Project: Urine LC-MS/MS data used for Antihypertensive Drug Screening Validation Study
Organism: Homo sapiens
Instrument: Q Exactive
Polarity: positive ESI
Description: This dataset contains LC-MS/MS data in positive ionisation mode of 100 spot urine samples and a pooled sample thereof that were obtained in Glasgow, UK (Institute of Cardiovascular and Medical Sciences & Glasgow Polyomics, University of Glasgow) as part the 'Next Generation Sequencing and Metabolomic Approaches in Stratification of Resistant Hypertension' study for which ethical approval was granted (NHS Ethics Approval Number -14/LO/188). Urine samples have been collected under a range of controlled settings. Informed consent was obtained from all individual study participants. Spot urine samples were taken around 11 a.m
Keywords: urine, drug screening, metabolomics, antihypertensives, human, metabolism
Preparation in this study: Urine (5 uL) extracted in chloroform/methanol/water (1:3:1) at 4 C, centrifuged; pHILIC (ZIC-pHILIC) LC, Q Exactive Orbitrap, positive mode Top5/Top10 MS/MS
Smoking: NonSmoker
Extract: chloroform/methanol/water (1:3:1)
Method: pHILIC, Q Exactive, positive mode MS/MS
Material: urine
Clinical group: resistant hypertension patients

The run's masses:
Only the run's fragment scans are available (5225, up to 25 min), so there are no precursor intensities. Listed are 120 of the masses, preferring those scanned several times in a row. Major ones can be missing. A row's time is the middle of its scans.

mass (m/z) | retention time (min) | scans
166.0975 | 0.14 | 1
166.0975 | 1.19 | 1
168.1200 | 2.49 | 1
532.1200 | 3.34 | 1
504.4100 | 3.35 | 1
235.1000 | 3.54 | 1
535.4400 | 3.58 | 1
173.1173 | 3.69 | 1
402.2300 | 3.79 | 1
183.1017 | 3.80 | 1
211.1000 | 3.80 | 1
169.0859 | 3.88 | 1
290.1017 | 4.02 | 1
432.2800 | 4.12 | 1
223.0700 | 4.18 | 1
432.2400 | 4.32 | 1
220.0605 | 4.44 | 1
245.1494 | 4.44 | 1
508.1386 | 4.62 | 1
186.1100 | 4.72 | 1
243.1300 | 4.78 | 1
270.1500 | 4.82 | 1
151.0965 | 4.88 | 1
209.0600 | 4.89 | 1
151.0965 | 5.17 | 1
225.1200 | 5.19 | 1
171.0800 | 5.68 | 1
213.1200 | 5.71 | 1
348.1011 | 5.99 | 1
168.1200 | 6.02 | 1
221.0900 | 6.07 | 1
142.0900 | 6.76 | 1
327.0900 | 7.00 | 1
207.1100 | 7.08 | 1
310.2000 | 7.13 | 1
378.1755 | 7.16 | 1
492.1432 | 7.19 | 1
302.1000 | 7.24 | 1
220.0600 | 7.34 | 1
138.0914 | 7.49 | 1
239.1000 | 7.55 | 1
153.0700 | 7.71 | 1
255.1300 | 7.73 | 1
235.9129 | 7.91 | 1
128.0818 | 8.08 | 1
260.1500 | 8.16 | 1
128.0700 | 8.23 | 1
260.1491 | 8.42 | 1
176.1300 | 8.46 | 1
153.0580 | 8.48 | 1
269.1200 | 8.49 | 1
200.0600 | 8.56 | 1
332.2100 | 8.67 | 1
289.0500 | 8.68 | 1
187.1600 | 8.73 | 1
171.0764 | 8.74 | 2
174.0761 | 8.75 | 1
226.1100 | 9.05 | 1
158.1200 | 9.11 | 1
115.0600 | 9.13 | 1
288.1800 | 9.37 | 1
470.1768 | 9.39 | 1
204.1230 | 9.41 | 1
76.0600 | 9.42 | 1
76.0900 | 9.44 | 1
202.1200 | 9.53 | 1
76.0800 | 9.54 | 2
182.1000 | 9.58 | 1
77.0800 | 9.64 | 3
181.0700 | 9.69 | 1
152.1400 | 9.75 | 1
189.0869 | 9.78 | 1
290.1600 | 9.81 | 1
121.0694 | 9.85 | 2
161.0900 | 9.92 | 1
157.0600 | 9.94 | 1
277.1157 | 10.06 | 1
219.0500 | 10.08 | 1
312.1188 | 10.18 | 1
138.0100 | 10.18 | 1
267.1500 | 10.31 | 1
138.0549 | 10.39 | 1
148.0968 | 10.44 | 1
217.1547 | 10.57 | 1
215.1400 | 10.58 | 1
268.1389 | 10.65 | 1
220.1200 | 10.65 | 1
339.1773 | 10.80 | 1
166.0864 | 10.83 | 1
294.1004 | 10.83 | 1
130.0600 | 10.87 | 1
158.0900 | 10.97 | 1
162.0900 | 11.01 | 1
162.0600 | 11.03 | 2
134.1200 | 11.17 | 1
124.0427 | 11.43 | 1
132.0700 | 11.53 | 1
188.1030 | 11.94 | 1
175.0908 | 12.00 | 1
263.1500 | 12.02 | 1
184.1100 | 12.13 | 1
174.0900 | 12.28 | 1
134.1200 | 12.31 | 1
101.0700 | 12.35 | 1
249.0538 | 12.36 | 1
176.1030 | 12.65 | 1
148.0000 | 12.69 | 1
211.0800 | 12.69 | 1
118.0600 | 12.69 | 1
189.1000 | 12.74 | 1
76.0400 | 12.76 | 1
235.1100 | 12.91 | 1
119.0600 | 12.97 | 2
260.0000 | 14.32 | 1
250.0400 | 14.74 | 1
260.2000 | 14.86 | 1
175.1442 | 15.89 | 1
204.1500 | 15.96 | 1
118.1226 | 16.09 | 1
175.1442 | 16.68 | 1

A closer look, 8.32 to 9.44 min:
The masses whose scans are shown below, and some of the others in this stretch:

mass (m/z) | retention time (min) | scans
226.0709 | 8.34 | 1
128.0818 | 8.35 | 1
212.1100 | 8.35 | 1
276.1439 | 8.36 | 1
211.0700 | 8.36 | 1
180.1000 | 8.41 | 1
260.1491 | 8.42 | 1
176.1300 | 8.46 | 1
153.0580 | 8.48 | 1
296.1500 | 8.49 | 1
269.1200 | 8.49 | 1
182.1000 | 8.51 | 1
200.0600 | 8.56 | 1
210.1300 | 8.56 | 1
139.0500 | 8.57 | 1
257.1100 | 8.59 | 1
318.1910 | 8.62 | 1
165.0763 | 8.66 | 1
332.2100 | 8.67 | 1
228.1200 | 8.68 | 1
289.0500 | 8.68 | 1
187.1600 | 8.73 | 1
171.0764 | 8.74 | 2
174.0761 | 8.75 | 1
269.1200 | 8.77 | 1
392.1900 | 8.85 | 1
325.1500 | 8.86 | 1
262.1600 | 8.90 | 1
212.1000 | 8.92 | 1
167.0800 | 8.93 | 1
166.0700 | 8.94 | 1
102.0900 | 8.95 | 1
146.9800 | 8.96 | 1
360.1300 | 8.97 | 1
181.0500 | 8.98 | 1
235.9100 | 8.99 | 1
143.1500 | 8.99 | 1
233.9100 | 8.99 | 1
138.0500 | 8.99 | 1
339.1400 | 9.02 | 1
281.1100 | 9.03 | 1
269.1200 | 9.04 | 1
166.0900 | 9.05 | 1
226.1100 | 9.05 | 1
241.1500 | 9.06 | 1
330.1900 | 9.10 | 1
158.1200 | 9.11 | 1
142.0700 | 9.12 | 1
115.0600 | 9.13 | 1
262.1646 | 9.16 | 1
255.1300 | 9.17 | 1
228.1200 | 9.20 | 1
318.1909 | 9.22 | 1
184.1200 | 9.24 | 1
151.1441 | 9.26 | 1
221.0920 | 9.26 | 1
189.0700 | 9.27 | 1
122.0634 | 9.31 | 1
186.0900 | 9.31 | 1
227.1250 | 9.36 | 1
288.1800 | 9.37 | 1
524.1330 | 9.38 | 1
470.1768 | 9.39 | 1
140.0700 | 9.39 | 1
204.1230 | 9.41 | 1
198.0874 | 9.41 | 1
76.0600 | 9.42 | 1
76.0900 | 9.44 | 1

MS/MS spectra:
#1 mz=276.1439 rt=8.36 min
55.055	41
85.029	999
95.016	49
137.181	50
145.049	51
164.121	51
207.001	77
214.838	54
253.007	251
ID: Fragments with one fitting formula: 145.049 C6H9O4+, 85.029 C4H5O2+.

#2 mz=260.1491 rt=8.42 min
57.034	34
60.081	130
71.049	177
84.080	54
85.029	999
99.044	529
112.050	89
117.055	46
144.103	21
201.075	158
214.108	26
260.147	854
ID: acylcarnitine; CAR 5:1;O; C12H21NO5; [M+H]+. Only the carbons, unsaturation and extra oxygens of the chain are known.
Annotated peaks:
60.081 C3H10N+
71.049 C4H7O+
84.080 C5H10N+
85.029 C4H5O2+
99.044 C5H7O2+
117.055 C5H9O3+
201.075 C9H13O5+ loss of C3H9N
260.147 C12H22NO5+ precursor

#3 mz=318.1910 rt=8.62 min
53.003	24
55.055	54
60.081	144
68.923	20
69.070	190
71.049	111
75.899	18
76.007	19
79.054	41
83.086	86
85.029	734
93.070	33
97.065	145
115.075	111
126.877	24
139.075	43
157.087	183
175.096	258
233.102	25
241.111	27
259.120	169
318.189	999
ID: [M+H]+ of CAR 8:1;O2, C15H27NO6 (rule-based lipid annotation). The places of the oxygens and of any double bond are not determined.
Annotated peaks:
55.055 C4H7+
60.081 C3H10N+
69.070 C5H9+
71.049 C4H7O+
79.054 C6H7+
83.086 C6H11+
85.029 C4H5O2+
93.070 C7H9+
97.065 C6H9O+
115.075 C6H11O2+
139.075 C8H11O2+
175.096 C8H15O4+
318.189 C15H28NO6+ precursor

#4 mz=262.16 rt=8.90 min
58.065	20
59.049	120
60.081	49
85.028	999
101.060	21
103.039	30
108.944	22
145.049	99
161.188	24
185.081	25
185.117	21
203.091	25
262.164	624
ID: Fragments with one fitting formula: 85.028 C4H5O2+, 59.049 C3H7O+.

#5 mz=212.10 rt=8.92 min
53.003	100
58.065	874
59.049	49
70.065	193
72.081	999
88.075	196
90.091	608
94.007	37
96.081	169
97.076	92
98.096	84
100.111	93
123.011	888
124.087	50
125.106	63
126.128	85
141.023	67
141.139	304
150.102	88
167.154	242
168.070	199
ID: Fragments with one fitting formula: 97.076 C5H9N2+, 90.091 C4H12NO+, 88.075 C4H10NO+, 72.081 C4H10N+, 70.065 C4H8N+, 58.065 C3H8N+.

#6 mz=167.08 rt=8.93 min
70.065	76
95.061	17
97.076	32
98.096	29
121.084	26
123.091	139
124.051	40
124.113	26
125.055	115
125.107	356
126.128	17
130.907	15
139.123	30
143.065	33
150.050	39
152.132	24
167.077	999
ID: Fragments with one fitting formula: 98.096 C6H12N+, 97.076 C5H9N2+, 70.065 C4H8N+.

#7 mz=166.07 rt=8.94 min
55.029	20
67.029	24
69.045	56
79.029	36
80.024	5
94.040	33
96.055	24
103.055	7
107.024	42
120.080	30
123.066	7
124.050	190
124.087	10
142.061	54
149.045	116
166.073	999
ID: Fragments with one fitting formula: 149.045 C6H5N4O+, 124.050 C5H6N3O+, 107.024 C5H3N2O+, 69.045 C3H5N2+, 67.029 C3H3N2+, 55.029 C2H3N2+.

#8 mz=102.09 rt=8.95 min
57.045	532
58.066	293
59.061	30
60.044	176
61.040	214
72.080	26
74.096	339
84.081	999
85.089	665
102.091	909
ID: Fragments with one fitting formula: 84.081 C5H10N+, 74.096 C4H12N+, 60.044 C2H6NO+, 58.066 C3H8N+, 57.045 C2H5N2+.

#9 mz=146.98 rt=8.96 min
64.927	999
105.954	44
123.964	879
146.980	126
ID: Likely inorganic or metal-containing ion. Confidence 0.80.

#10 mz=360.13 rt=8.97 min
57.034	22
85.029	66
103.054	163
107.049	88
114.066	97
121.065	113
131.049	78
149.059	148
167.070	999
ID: Fragments with one fitting formula: 121.065 C8H9O+, 114.066 C4H8N3O+, 107.049 C7H7O+, 103.054 C8H7+, 85.029 C4H5O2+.

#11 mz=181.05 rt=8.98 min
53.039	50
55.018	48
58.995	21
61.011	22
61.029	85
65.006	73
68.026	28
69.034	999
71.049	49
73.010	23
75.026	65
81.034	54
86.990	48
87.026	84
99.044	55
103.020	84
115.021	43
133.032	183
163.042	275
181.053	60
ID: Fragments with one fitting formula: 99.044 C5H7O2+, 81.034 C5H5O+, 69.034 C4H5O+, 61.029 C2H5O2+, 53.039 C4H5+.

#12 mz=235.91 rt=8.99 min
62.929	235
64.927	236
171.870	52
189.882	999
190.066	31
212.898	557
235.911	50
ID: Likely inorganic or metal-containing ion. Confidence 0.80.

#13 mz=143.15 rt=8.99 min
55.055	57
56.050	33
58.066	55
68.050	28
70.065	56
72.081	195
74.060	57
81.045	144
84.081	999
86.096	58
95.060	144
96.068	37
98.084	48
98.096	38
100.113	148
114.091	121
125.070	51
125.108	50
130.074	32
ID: Unknown.

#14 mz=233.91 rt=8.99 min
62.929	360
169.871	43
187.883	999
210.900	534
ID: Likely inorganic or metal-containing ion. Confidence 0.80.

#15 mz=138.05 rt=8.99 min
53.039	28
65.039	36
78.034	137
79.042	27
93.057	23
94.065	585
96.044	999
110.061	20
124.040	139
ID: Not annotated.

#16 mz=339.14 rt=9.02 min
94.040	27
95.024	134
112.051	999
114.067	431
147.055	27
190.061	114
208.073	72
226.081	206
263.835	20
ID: Fragments with one fitting formula: 114.067 C4H8N3O+, 112.051 C4H6N3O+, 95.024 C4H3N2O+.

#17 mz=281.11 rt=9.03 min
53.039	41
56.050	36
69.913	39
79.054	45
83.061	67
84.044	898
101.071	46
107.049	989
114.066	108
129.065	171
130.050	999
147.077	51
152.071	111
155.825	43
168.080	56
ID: Fragments with one fitting formula: 147.077 C5H11N2O3+, 130.050 C5H8NO3+, 129.065 C5H9N2O2+, 114.066 C4H8N3O+, 107.049 C7H7O+, 84.044 C4H6NO+, 83.061 C4H7N2+.

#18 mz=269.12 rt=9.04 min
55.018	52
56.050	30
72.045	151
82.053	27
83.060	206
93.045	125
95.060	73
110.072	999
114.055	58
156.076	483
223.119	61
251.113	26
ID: Fragments with one fitting formula: 110.072 C5H8N3+, 95.060 C5H7N2+, 83.060 C4H7N2+.

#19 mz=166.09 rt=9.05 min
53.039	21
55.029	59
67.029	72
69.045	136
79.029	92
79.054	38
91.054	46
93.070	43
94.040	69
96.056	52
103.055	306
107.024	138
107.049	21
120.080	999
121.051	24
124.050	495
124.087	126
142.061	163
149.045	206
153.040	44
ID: No confident match or formula.

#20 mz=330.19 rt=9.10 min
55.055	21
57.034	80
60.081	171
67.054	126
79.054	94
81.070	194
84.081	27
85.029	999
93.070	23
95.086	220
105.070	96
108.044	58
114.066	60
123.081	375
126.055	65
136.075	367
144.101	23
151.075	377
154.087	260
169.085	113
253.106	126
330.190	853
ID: CAR 9:2;O2, C16H27NO6, [M+H]+; acylcarnitine by its class-specific fragments. Only the carbons, unsaturation and extra oxygens of the chain are known.
Annotated peaks:
57.034 C3H5O+
60.081 C3H10N+
67.054 C5H7+
79.054 C6H7+
81.070 C6H9+
85.029 C4H5O2+
95.086 C7H11+
105.070 C8H9+
108.044 C6H6NO+
123.081 C8H11O+
126.055 C6H8NO2+
136.075 C8H10NO+
151.075 C9H11O2+
154.087 C8H12NO2+
330.190 C16H28NO6+ precursor

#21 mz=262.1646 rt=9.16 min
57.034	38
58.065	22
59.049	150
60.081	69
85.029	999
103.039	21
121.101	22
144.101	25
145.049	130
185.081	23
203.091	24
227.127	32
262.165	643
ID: CAR 5:0;O, C12H23NO5, [M+H]+; acylcarnitine by its class-specific fragments.
Annotated peaks:
59.049 C3H7O+
60.081 C3H10N+
85.029 C4H5O2+
145.049 C6H9O4+
262.165 C12H24NO5+ precursor

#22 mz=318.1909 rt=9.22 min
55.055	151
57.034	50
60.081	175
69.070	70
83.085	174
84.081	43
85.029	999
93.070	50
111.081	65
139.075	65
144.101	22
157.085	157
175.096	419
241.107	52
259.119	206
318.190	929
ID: C15H27NO6, seen as [M+H]+. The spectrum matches Suberoyl-L-carnitine, C[N+](C)(C)C(CCC(=O)[O-])OC(=O)CCCCCCC(=O)O (MSI level 2).
Annotated peaks:
60.081 C3H10N+ protonated trimethylamine
69.070 C5H9+
83.085 C6H11+
85.029 C4H5O2+
111.081 C7H11O+
139.075 C8H11O2+
144.101 C7H14NO2+ (piece *C(CCC(=O)[O-])[N+](C)(C)C)
157.085 C8H13O3+ (piece *C(=O)CCCCCCC(=O)O)
175.096 C8H15O4+ (piece *OC(=O)CCCCCCC(=O)O)
241.107 C12H17O5+
318.190 C15H28NO6+ precursor

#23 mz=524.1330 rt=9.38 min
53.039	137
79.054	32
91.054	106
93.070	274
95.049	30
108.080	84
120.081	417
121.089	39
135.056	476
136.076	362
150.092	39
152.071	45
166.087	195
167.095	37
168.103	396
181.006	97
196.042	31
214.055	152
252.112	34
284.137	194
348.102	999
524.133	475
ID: Fragments with one fitting formula: 136.076 C8H10NO+, 108.080 C7H10N+, 93.070 C7H9+, 91.054 C7H7+, 53.039 C4H5+.

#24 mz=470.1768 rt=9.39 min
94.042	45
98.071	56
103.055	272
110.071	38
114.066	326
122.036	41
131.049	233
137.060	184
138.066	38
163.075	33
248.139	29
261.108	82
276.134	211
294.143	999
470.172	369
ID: Fragments with one fitting formula: 114.066 C4H8N3O+, 103.055 C8H7+, 98.071 C4H8N3+.

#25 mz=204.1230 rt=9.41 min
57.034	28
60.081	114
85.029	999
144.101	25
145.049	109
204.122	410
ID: Putatively Acetylcarnitine (C9H17NO4, [M+H]+): CC(=O)OC(CC(=O)[O-])C[N+](C)(C)C. Belongs to Lipids and lipid-like molecules / Fatty Acyls.
Annotated peaks:
57.034 C3H5O+
60.081 C3H10N+ protonated trimethylamine
85.029 C4H5O2+ acylcarnitine marker
144.101 C7H14NO2+ loss of C2H4O2
145.049 C6H9O4+ loss of C3H9N
204.122 C9H18NO4+ precursor

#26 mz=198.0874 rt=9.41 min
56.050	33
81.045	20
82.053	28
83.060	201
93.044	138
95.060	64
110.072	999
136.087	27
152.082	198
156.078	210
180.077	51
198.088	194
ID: [M+H]+ of N-Acetylhistidine (C8H11N3O3); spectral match. CC(=O)NC(Cc1cnc[nH]1)C(=O)O. Class: Organic acids and derivatives / Carboxylic acids and derivatives.
Annotated peaks:
56.050 C3H6N+
81.045 C4H5N2+ (piece *Cc1cnc[nH]1)
83.060 C4H7N2+ (piece *Cc1cnc[nH]1)
93.044 C5H5N2+
95.060 C5H7N2+
110.072 C5H8N3+ histidine immonium
152.082 C7H10N3O+ loss of CH2O2
180.077 C8H10N3O2+ loss of H2O
198.088 C8H12N3O3+ precursor

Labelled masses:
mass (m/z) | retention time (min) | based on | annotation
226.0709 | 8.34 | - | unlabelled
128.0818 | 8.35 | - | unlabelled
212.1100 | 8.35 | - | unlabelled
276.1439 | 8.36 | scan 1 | unlabelled
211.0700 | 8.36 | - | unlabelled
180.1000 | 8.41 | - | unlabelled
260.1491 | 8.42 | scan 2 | CAR 5:1;O, C12H21NO5 [M+H]+
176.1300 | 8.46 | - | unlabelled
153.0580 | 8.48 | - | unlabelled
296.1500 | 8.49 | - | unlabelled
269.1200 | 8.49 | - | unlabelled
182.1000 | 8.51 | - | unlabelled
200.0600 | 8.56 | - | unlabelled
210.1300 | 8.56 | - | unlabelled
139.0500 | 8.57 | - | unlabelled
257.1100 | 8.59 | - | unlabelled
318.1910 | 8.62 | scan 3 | CAR 8:1;O2, C15H27NO6 [M+H]+
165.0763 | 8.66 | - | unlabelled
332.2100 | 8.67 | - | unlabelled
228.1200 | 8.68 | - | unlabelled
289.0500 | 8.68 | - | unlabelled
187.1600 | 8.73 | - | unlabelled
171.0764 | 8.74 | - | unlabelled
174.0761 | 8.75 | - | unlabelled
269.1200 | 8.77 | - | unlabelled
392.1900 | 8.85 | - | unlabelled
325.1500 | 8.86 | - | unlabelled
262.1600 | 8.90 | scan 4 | unlabelled
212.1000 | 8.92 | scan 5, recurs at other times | unlabelled (perhaps background, or a peak's tail)
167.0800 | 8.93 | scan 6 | unlabelled
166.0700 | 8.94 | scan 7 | unlabelled
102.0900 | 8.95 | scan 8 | unlabelled
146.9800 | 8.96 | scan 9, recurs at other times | probably an inorganic or metal-containing ion (perhaps background, or a peak's tail)
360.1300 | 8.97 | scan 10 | unlabelled
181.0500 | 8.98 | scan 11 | unlabelled
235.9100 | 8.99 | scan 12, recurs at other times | probably an inorganic or metal-containing ion (perhaps background, or a peak's tail)
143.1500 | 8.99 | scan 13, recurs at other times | unlabelled (perhaps background, or a peak's tail)
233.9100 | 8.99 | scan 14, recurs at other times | probably an inorganic or metal-containing ion (perhaps background, or a peak's tail)
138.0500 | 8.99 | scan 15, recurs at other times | unlabelled (perhaps background, or a peak's tail)
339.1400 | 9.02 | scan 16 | unlabelled
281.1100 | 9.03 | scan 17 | unlabelled
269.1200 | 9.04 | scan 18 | unlabelled
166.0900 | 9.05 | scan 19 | unlabelled
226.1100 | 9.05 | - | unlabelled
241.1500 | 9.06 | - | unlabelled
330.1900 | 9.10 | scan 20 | CAR 9:2;O2, C16H27NO6 [M+H]+
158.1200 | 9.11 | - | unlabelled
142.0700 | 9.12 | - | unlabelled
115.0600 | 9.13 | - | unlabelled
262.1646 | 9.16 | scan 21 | CAR 5:0;O, C12H23NO5 [M+H]+
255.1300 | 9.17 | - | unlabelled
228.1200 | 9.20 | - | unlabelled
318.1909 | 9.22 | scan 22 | putatively Suberoyl-L-carnitine, C15H27NO6 [M+H]+
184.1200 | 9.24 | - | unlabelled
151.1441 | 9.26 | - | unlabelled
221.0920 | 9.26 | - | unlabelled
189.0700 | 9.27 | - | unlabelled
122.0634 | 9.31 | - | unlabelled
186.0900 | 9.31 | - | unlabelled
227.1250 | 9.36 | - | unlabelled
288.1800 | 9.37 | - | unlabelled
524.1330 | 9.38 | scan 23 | unlabelled
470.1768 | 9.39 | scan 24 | unlabelled
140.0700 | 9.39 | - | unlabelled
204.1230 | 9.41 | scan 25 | putatively Acetylcarnitine, C9H17NO4 [M+H]+
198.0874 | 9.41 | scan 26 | putatively N-Acetylhistidine, C8H11N3O3 [M+H]+
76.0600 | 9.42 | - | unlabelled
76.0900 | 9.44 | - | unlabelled